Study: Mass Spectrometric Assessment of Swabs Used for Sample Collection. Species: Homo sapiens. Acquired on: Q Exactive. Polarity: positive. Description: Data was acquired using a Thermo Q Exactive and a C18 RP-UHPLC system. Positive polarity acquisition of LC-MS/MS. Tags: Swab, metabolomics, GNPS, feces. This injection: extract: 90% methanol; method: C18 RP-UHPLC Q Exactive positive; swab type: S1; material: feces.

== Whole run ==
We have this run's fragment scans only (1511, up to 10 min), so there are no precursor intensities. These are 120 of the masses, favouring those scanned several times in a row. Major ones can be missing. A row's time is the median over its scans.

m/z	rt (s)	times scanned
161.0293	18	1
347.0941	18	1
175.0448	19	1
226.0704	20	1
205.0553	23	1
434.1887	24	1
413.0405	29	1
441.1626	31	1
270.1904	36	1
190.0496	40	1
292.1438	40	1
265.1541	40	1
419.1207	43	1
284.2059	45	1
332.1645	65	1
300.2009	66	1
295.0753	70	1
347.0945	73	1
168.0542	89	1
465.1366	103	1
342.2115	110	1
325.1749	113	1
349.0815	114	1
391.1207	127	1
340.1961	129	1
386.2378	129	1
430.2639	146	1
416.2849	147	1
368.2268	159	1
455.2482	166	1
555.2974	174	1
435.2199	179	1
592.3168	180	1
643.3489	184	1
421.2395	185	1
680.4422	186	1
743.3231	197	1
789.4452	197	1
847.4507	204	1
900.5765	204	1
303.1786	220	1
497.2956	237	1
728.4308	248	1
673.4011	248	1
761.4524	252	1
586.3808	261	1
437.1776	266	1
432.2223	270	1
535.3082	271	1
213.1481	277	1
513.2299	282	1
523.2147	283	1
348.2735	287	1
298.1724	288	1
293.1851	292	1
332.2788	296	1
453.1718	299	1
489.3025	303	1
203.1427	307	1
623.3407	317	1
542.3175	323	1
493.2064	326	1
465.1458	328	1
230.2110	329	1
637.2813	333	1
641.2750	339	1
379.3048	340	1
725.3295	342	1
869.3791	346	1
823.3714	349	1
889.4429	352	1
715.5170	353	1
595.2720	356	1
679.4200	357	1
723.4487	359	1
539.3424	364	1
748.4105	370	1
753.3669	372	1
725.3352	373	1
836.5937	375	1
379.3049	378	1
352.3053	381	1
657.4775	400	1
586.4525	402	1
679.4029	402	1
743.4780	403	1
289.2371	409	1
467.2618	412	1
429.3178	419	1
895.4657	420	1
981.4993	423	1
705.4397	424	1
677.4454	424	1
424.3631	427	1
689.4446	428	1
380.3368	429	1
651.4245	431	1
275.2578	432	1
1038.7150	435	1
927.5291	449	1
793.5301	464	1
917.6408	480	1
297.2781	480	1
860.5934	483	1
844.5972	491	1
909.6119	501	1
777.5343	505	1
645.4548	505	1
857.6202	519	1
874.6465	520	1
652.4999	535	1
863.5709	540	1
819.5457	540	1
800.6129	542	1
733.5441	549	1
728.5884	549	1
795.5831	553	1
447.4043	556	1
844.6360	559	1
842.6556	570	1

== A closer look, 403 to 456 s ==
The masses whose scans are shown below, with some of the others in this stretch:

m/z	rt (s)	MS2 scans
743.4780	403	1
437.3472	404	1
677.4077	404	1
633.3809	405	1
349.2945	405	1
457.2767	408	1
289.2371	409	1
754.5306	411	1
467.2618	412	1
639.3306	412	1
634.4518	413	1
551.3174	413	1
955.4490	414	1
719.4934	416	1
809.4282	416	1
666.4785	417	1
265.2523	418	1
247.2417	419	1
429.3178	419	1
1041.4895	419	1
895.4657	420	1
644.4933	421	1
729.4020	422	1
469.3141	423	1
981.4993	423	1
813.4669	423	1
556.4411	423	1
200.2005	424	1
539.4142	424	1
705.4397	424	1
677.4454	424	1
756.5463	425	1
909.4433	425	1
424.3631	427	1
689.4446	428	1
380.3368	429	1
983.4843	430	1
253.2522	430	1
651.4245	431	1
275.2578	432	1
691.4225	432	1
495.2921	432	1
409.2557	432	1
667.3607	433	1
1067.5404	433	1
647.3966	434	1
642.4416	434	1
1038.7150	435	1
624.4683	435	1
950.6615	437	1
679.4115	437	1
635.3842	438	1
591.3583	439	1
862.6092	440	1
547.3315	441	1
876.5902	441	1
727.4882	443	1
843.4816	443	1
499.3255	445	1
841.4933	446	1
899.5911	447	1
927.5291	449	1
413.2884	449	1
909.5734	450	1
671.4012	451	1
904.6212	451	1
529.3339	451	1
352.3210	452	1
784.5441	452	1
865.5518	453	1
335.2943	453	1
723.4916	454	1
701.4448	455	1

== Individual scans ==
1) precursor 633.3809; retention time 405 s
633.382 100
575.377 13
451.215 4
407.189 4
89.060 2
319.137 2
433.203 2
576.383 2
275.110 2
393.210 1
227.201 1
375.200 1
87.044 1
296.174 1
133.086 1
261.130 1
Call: Likely CCCCCCCCCCCC(=O)OCCOCCOCCOCCOCCOCCOCCOCCOCC(=O)O or a close isomer (C30H58O12, [M+Na]+).
Annotated peaks:
  m/z 87.044 C4H7O2+
  m/z 89.060 C4H9O2+
  m/z 227.201 C14H27O2+
  m/z 275.110 C10H20NaO7+
  m/z 319.137 C12H24NaO8+
  m/z 393.210 C16H34NaO9+
  m/z 407.189 C16H32NaO10+
  m/z 433.203 C18H34NaO10+
  m/z 451.215 C18H36NaO11+
  m/z 633.382 C30H58NaO12+ precursor

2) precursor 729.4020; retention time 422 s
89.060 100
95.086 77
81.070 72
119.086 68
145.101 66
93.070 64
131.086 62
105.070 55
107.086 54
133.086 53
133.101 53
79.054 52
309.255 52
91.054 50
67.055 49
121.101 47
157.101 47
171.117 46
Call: By mass alone: 171.117 C13H15+, 157.101 C12H13+, 145.101 C11H13+, 121.101 C9H13+, 119.086 C9H11+, 107.086 C8H11+, 105.070 C8H9+, 95.086 C7H11+, 93.070 C7H9+, 91.054 C7H7+, 89.060 C4H9O2+, 81.070 C6H9+, 79.054 C6H7+, 67.055 C5H7+. Possible markers: 91.054 (benzyl or tropylium), 89.060 (polyethylene glycol unit). Ranked ion formulas (unconfirmed): C37H61O14+ 0.11; C35H62NaO14+ 0.08.

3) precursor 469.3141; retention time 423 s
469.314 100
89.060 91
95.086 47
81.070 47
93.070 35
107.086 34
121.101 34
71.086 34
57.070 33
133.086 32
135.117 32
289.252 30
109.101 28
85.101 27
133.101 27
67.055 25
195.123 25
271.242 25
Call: Neutral losses: C6H12O6 to 289.252. Ranked ion formulas (unconfirmed): C26H45O7+ 0.50. Assuming C26H45O7+: peaks explained: 289.252 C20H33O+, 271.242 C20H31+, 195.123 C8H19O5+, 135.117 C10H15+, 121.101 C9H13+, 109.101 C8H13+, 107.086 C8H11+, 95.086 C7H11+, 93.070 C7H9+, 85.101 C6H13+, 81.070 C6H9+, 71.086 C5H11+, 67.055 C5H7+, 57.070 C4H9+.

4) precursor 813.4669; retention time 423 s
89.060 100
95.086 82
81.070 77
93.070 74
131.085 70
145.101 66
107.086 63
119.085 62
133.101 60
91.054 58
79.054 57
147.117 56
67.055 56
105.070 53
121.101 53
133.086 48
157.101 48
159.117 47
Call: By mass alone: 159.117 C12H15+, 157.101 C12H13+, 147.117 C11H15+, 145.101 C11H13+, 121.101 C9H13+, 119.085 C9H11+, 107.086 C8H11+, 105.070 C8H9+, 95.086 C7H11+, 93.070 C7H9+, 91.054 C7H7+, 89.060 C4H9O2+, 81.070 C6H9+, 79.054 C6H7+, 67.055 C5H7+. Possible markers: 91.054 (benzyl or tropylium), 89.060 (polyethylene glycol unit).

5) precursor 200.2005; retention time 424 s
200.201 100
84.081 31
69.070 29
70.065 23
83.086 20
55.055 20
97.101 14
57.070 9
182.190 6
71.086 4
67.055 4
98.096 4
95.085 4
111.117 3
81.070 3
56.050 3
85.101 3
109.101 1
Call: Likely formula C12H25NO ([M+H]+, ion C12H26NO+).
Annotated peaks:
  m/z 55.055 C4H7+
  m/z 56.050 C3H6N+
  m/z 57.070 C4H9+
  m/z 67.055 C5H7+
  m/z 69.070 C5H9+
  m/z 70.065 C4H8N+
  m/z 71.086 C5H11+
  m/z 81.070 C6H9+
  m/z 83.086 C6H11+
  m/z 84.081 C5H10N+
  m/z 85.101 C6H13+
  m/z 95.085 C7H11+
  m/z 97.101 C7H13+
  m/z 98.096 C6H12N+
  m/z 111.117 C8H15+
  m/z 182.190 C12H24N+
  m/z 200.201 C12H26NO+ precursor

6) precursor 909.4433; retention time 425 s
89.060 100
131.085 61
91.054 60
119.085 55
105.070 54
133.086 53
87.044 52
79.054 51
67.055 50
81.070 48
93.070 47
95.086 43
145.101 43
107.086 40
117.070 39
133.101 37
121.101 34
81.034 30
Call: By mass alone: 145.101 C11H13+, 121.101 C9H13+, 119.085 C9H11+, 117.070 C9H9+, 107.086 C8H11+, 105.070 C8H9+, 95.086 C7H11+, 93.070 C7H9+, 91.054 C7H7+, 89.060 C4H9O2+, 87.044 C4H7O2+, 81.070 C6H9+, 81.034 C5H5O+, 79.054 C6H7+, 67.055 C5H7+. Possible markers: 91.054 (benzyl or tropylium), 89.060 (polyethylene glycol unit).

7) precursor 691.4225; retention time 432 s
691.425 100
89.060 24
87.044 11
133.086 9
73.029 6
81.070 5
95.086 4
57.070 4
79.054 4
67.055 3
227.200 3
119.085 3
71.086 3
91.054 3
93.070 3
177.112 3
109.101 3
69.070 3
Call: Likely formula C33H64O13 ([M+Na]+, ion C33H64NaO13+). Another ion of the same compound would help confirm this.
Annotated peaks:
  m/z 57.070 C4H9+
  m/z 67.055 C5H7+
  m/z 69.070 C5H9+
  m/z 71.086 C5H11+
  m/z 73.029 C3H5O2+
  m/z 79.054 C6H7+
  m/z 81.070 C6H9+
  m/z 87.044 C4H7O2+
  m/z 89.060 C4H9O2+
  m/z 91.054 C7H7+
  m/z 93.070 C7H9+
  m/z 95.086 C7H11+
  m/z 109.101 C8H13+
  m/z 119.085 C9H11+
  m/z 227.200 C14H27O2+
  m/z 691.425 C33H64NaO13+ precursor

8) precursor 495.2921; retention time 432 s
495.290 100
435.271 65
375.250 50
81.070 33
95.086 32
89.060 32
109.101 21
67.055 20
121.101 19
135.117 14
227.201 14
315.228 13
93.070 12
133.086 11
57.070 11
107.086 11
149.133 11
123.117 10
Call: Likely formula C25H44O8 ([M+Na]+, ion C25H44NaO8+). Class: Carboxylic acids and derivatives.
Annotated peaks:
  m/z 57.070 C4H9+
  m/z 67.055 C5H7+
  m/z 81.070 C6H9+
  m/z 89.060 C4H9O2+
  m/z 93.070 C7H9+
  m/z 95.086 C7H11+
  m/z 107.086 C8H11+
  m/z 109.101 C8H13+
  m/z 121.101 C9H13+
  m/z 123.117 C9H15+
  m/z 135.117 C10H15+
  m/z 149.133 C11H17+
  m/z 227.201 C14H27O2+
  m/z 375.250 C21H36NaO4+
  m/z 435.271 C23H40NaO6+
  m/z 495.290 C25H44NaO8+ precursor

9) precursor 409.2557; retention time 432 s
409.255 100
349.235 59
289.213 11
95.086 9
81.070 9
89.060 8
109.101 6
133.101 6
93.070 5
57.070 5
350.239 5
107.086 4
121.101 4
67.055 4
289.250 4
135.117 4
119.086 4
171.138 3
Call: Likely formula C21H38O6 ([M+Na]+, ion C21H38NaO6+).
Annotated peaks:
  m/z 57.070 C4H9+
  m/z 67.055 C5H7+
  m/z 81.070 C6H9+
  m/z 93.070 C7H9+
  m/z 95.086 C7H11+
  m/z 107.086 C8H11+
  m/z 109.101 C8H13+
  m/z 119.086 C9H11+
  m/z 121.101 C9H13+
  m/z 135.117 C10H15+
  m/z 171.138 C10H19O2+
  m/z 289.250 C18H34NaO+
  m/z 349.235 C19H34NaO4+
  m/z 409.255 C21H38NaO6+ precursor

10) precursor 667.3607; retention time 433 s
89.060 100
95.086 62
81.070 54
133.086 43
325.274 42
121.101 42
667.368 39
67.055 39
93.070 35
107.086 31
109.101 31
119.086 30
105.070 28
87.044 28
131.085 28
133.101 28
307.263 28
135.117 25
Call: By mass alone: 135.117 C10H15+, 121.101 C9H13+, 119.086 C9H11+, 109.101 C8H13+, 107.086 C8H11+, 105.070 C8H9+, 95.086 C7H11+, 93.070 C7H9+, 89.060 C4H9O2+, 87.044 C4H7O2+, 81.070 C6H9+, 67.055 C5H7+. Possible markers: 89.060 (polyethylene glycol unit).

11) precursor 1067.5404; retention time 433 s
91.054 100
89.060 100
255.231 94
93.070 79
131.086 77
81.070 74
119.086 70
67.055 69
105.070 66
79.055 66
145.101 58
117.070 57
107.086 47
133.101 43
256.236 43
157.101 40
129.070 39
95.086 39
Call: By mass alone: 157.101 C12H13+, 145.101 C11H13+, 129.070 C10H9+, 119.086 C9H11+, 117.070 C9H9+, 107.086 C8H11+, 105.070 C8H9+, 95.086 C7H11+, 93.070 C7H9+, 91.054 C7H7+, 89.060 C4H9O2+, 81.070 C6H9+, 79.055 C6H7+, 67.055 C5H7+. Possible markers: 91.054 (benzyl or tropylium), 89.060 (polyethylene glycol unit).

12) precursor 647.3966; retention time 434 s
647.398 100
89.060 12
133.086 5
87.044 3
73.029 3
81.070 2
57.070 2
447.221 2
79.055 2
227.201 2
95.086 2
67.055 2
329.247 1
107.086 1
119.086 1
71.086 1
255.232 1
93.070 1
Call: Likely formula C31H60O12 ([M+Na]+, ion C31H60NaO12+). Class: Carboxylic acids and derivatives. Another ion of the same compound would help confirm this.
Annotated peaks:
  m/z 57.070 C4H9+
  m/z 67.055 C5H7+
  m/z 71.086 C5H11+
  m/z 73.029 C3H5O2+
  m/z 79.055 C6H7+
  m/z 81.070 C6H9+
  m/z 87.044 C4H7O2+
  m/z 89.060 C4H9O2+
  m/z 93.070 C7H9+
  m/z 95.086 C7H11+
  m/z 107.086 C8H11+
  m/z 119.086 C9H11+
  m/z 227.201 C14H27O2+
  m/z 255.232 C16H31O2+
  m/z 329.247 C22H33O2+
  m/z 447.221 C19H36NaO10+
  m/z 647.398 C31H60NaO12+ precursor

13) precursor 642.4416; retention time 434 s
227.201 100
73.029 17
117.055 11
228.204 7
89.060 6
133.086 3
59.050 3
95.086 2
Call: Elutes with scan 12, and together they fit one molecule, C31H60O12, as [M+Na]+ there and [M+NH4]+ here. That would make the ion C31H64NO12+.
Candidates for C31H60O12 [M+NH4]+, with the chance of each:
  CCCCCCCCCCCC(=O)OCCOCCOCCOCCOCCOCCOCCOCCOCCC(=O)O: 0.49
  CCCCCCCCCCCC(=O)OCCOCCOCCOCCOCCOCCOCCOCCOCC(=O)OC: 0.25
  other: 0.26
Annotated peaks:
  m/z 73.029 C3H5O2+
  m/z 89.060 C4H9O2+
  m/z 117.055 C5H9O3+
  m/z 227.201 C14H27O2+

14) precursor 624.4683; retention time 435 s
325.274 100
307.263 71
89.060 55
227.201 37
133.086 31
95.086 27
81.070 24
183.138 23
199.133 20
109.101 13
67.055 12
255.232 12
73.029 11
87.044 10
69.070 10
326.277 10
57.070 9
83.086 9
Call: Likely formula C32H62O10 ([M+NH4]+, ion C32H66NO10+).
Candidates for C32H62O10 [M+NH4]+, with the chance of each:
  CCCCCCC(O)CC=CCCCCCCCC(=O)OCCOCCOCCOCCOCCOCCOCCO (in silico): 0.10
  other: 0.90
Annotated peaks:
  m/z 57.070 C4H9+
  m/z 67.055 C5H7+
  m/z 69.070 C5H9+
  m/z 73.029 C3H5O2+
  m/z 81.070 C6H9+
  m/z 83.086 C6H11+
  m/z 87.044 C4H7O2+
  m/z 89.060 C4H9O2+
  m/z 95.086 C7H11+
  m/z 109.101 C8H13+
  m/z 183.138 C11H19O2+
  m/z 199.133 C11H19O3+
  m/z 227.201 C14H27O2+
  m/z 255.232 C16H31O2+
  m/z 307.263 C20H35O2+
  m/z 325.274 C20H37O3+

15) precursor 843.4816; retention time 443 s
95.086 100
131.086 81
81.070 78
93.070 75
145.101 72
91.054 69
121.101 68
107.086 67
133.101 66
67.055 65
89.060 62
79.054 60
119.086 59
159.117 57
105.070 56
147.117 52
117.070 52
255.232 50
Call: By mass alone: 159.117 C12H15+, 147.117 C11H15+, 145.101 C11H13+, 121.101 C9H13+, 119.086 C9H11+, 117.070 C9H9+, 107.086 C8H11+, 105.070 C8H9+, 95.086 C7H11+, 93.070 C7H9+, 91.054 C7H7+, 89.060 C4H9O2+, 81.070 C6H9+, 79.054 C6H7+, 67.055 C5H7+. Possible markers: 91.054 (benzyl or tropylium), 89.060 (polyethylene glycol unit).

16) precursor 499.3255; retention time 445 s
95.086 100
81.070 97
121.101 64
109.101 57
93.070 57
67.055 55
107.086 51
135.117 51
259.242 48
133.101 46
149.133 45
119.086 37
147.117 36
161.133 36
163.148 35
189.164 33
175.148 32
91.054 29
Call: Tentative composition C27H47O8+.
Annotated peaks:
  m/z 67.055 C5H7+
  m/z 81.070 C6H9+
  m/z 91.054 C7H7+
  m/z 93.070 C7H9+
  m/z 95.086 C7H11+
  m/z 107.086 C8H11+
  m/z 109.101 C8H13+
  m/z 119.086 C9H11+
  m/z 121.101 C9H13+
  m/z 135.117 C10H15+
  m/z 147.117 C11H15+
  m/z 149.133 C11H17+
  m/z 161.133 C12H17+
  m/z 163.148 C12H19+
  m/z 175.148 C13H19+
  m/z 189.164 C14H21+
  m/z 259.242 C19H31+

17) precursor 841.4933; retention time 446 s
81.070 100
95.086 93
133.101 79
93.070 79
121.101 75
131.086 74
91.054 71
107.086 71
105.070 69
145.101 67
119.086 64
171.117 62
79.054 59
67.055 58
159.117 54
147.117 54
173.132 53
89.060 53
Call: By mass alone: 173.132 C13H17+, 171.117 C13H15+, 159.117 C12H15+, 147.117 C11H15+, 145.101 C11H13+, 121.101 C9H13+, 119.086 C9H11+, 107.086 C8H11+, 105.070 C8H9+, 95.086 C7H11+, 93.070 C7H9+, 91.054 C7H7+, 89.060 C4H9O2+, 81.070 C6H9+, 79.054 C6H7+, 67.055 C5H7+. Possible markers: 91.054 (benzyl or tropylium), 89.060 (polyethylene glycol unit).

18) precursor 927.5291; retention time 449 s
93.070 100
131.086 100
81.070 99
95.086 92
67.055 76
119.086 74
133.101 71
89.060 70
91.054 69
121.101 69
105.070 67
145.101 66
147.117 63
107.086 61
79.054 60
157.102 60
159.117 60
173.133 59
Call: By mass alone: 173.133 C13H17+, 159.117 C12H15+, 157.102 C12H13+, 147.117 C11H15+, 145.101 C11H13+, 121.101 C9H13+, 119.086 C9H11+, 107.086 C8H11+, 105.070 C8H9+, 95.086 C7H11+, 93.070 C7H9+, 91.054 C7H7+, 89.060 C4H9O2+, 81.070 C6H9+, 79.054 C6H7+, 67.055 C5H7+. Possible markers: 91.054 (benzyl or tropylium), 89.060 (polyethylene glycol unit).

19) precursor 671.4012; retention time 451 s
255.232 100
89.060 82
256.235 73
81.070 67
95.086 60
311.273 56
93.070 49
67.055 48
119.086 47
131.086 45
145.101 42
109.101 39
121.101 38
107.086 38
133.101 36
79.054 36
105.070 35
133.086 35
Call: By mass alone: 145.101 C11H13+, 121.101 C9H13+, 119.086 C9H11+, 109.101 C8H13+, 107.086 C8H11+, 105.070 C8H9+, 95.086 C7H11+, 93.070 C7H9+, 89.060 C4H9O2+, 81.070 C6H9+, 79.054 C6H7+, 67.055 C5H7+. Possible markers: 89.060 (polyethylene glycol unit).

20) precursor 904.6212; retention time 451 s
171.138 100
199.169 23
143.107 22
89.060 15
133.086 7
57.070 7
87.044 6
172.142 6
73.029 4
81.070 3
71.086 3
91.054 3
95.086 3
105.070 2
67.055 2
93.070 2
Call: Likely formula C44H86O17 ([M+NH4]+, ion C44H90NO17+).
Annotated peaks:
  m/z 57.070 C4H9+
  m/z 87.044 C4H7O2+
  m/z 89.060 C4H9O2+
  m/z 143.107 C8H15O2+
  m/z 171.138 C10H19O2+
  m/z 199.169 C12H23O2+

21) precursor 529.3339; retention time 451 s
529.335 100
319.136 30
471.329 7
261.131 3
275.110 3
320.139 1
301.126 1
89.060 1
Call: Likely formula C26H50O9 ([M+Na]+, ion C26H50NaO9+).
Candidates for C26H50O9 [M+Na]+, with the chance of each:
  CCCCCCCCCCCCCC(=O)OCCOCCOCCOCCOCCOCC(=O)O (in silico): 0.21
  other: 0.79
Annotated peaks:
  m/z 261.131 C10H22NaO6+
  m/z 275.110 C10H20NaO7+
  m/z 319.136 C12H24NaO8+
  m/z 471.329 C24H48NaO7+
  m/z 529.335 C26H50NaO9+ precursor

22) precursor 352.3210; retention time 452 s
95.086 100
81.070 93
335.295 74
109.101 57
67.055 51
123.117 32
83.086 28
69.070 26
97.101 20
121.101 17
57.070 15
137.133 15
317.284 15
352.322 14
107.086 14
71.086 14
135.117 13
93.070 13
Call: Tentatively the lipid FA 22:3 (C22H38O2, [M+NH4]+).
Annotated peaks:
  m/z 57.070 C4H9+
  m/z 67.055 C5H7+
  m/z 69.070 C5H9+
  m/z 71.086 C5H11+
  m/z 81.070 C6H9+
  m/z 83.086 C6H11+
  m/z 93.070 C7H9+
  m/z 95.086 C7H11+
  m/z 97.101 C7H13+
  m/z 107.086 C8H11+
  m/z 109.101 C8H13+
  m/z 121.101 C9H13+
  m/z 123.117 C9H15+
  m/z 135.117 C10H15+
  m/z 137.133 C10H17+
  m/z 317.284 C22H37O+
  m/z 335.295 C22H39O2+
  m/z 352.322 C22H42NO2+ precursor

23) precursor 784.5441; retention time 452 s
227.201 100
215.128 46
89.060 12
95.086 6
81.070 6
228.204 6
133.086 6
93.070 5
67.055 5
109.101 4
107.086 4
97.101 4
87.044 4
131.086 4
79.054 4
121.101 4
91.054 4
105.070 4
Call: Likely formula C39H74O14 ([M+NH4]+, ion C39H78NO14+).
Annotated peaks:
  m/z 67.055 C5H7+
  m/z 81.070 C6H9+
  m/z 87.044 C4H7O2+
  m/z 89.060 C4H9O2+
  m/z 93.070 C7H9+
  m/z 95.086 C7H11+
  m/z 97.101 C7H13+
  m/z 107.086 C8H11+
  m/z 109.101 C8H13+
  m/z 215.128 C11H19O4+
  m/z 227.201 C14H27O2+

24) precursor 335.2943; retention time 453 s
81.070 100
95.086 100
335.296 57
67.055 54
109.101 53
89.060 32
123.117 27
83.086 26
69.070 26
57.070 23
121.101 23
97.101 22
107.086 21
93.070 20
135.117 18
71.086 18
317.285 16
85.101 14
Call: Appears at about the same time as scan 22, and together they fit one molecule, C22H38O2, as [M+NH4]+ there and [M+H]+ here. The ion is then C22H39O2+.
Annotated peaks:
  m/z 57.070 C4H9+
  m/z 67.055 C5H7+
  m/z 69.070 C5H9+
  m/z 71.086 C5H11+
  m/z 81.070 C6H9+
  m/z 83.086 C6H11+
  m/z 85.101 C6H13+
  m/z 93.070 C7H9+
  m/z 95.086 C7H11+
  m/z 97.101 C7H13+
  m/z 107.086 C8H11+
  m/z 109.101 C8H13+
  m/z 121.101 C9H13+
  m/z 123.117 C9H15+
  m/z 135.117 C10H15+
  m/z 317.285 C22H37O+
  m/z 335.296 C22H39O2+ precursor

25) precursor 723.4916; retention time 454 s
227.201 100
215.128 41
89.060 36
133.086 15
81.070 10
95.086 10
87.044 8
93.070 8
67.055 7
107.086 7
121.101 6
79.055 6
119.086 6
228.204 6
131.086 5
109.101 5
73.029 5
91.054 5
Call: By mass alone: 121.101 C9H13+, 119.086 C9H11+, 109.101 C8H13+, 107.086 C8H11+, 95.086 C7H11+, 93.070 C7H9+, 91.054 C7H7+, 89.060 C4H9O2+, 87.044 C4H7O2+, 81.070 C6H9+, 79.055 C6H7+, 73.029 C3H5O2+, 67.055 C5H7+. Possible markers: 89.060 (polyethylene glycol unit). Ranked ion formulas (unconfirmed): C36H72N2O10P+ 0.14.

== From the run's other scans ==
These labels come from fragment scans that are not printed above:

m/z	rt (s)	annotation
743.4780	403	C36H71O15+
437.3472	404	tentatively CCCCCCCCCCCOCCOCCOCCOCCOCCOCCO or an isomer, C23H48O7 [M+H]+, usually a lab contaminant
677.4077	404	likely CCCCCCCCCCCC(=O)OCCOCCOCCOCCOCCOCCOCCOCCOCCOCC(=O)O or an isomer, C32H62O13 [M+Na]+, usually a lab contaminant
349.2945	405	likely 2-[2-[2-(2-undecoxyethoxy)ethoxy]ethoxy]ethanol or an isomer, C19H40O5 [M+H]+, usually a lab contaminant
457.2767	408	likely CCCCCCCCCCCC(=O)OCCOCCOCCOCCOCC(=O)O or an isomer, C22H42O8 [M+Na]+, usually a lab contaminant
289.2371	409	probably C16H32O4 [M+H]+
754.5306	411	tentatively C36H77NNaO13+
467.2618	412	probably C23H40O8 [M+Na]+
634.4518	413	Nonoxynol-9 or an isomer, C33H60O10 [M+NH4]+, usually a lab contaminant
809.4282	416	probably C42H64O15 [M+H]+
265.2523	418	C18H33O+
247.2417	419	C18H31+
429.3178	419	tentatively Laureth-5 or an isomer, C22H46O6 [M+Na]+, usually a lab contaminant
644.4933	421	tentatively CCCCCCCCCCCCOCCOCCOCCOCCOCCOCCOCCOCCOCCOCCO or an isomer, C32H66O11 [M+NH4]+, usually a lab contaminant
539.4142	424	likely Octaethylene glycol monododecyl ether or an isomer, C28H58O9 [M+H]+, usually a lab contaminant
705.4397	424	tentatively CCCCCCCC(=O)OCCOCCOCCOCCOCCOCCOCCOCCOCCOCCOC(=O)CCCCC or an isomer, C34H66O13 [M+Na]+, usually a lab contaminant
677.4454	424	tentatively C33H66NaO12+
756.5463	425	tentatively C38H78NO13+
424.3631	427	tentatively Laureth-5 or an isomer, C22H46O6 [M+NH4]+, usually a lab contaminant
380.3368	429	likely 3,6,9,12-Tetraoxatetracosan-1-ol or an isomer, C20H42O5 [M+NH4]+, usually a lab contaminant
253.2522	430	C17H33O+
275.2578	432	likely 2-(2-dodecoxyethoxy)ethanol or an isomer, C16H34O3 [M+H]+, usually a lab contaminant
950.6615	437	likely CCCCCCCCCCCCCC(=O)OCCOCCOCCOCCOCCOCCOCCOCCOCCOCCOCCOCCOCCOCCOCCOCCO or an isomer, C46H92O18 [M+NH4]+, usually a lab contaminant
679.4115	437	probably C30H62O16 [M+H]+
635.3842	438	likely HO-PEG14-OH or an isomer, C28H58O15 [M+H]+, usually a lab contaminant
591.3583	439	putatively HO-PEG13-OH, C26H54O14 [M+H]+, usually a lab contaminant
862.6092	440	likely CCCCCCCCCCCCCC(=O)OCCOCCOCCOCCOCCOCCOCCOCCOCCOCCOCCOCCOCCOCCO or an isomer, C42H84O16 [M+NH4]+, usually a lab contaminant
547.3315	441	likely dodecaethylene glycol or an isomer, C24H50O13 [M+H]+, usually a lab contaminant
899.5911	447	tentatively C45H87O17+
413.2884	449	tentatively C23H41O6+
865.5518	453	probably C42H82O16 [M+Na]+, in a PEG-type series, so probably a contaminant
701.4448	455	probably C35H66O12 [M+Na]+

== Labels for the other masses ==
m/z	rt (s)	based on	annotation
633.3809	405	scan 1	likely CCCCCCCCCCCC(=O)OCCOCCOCCOCCOCCOCCOCCOCCOCC(=O)O or an isomer, C30H58O12 [M+Na]+, usually a lab contaminant
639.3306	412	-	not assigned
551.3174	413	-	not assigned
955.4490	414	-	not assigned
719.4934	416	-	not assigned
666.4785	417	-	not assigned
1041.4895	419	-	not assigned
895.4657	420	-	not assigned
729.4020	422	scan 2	not assigned
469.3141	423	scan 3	not assigned
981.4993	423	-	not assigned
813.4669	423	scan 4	not assigned
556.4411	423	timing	probably [M+NH4]+ of the molecule that gives 539.4142 (likely Octaethylene glycol monododecyl ether or an isomer), usually a lab contaminant
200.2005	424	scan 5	probably C12H25NO [M+H]+
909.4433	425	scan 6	not assigned
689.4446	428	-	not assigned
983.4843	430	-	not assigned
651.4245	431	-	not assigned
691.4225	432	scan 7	probably C33H64O13 [M+Na]+
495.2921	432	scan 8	probably C25H44O8 [M+Na]+
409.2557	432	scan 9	probably C21H38O6 [M+Na]+
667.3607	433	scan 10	not assigned
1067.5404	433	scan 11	not assigned
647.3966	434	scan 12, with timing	probably [M+Na]+ of the molecule that gives 642.4416 (C31H60O12)
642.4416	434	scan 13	probably C31H60O12 [M+NH4]+
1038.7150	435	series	probably an ethoxylated polymer, in a series 44.026 Da apart in neutral mass
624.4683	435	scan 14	probably C32H62O10 [M+NH4]+
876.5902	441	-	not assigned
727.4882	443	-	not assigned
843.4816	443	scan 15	not assigned
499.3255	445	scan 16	tentatively C27H47O8+
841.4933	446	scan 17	not assigned
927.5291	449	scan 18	not assigned
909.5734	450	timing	probably [M+Na]+ of the molecule that gives 904.6212 (C44H86O17)
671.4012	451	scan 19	not assigned
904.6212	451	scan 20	probably C44H86O17 [M+NH4]+
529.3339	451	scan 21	probably C26H50O9 [M+Na]+
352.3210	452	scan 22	tentatively FA 22:3, C22H38O2 [M+NH4]+
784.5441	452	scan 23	probably C39H74O14 [M+NH4]+
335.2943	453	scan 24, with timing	probably [M+H]+ of the molecule that gives 352.3210 (tentatively FA 22:3)
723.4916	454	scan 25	not assigned

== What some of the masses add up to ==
- At 424 s, 2 masses probably come from one molecule, likely Octaethylene glycol monododecyl ether or an isomer (C28H58O9), usually a lab contaminant: 539.4142 [M+H]+ and 556.4411 [M+NH4]+.
- At 434 s, 2 masses probably come from one molecule, C31H60O12: 642.4416 [M+NH4]+ and 647.3966 [M+Na]+.
- At 451 s, 2 masses probably come from one molecule, C44H86O17: 904.6212 [M+NH4]+ and 909.5734 [M+Na]+.
- At 452 s, 2 masses probably come from one molecule, tentatively FA 22:3 (C22H38O2): 352.3210 [M+NH4]+ and 335.2943 [M+H]+.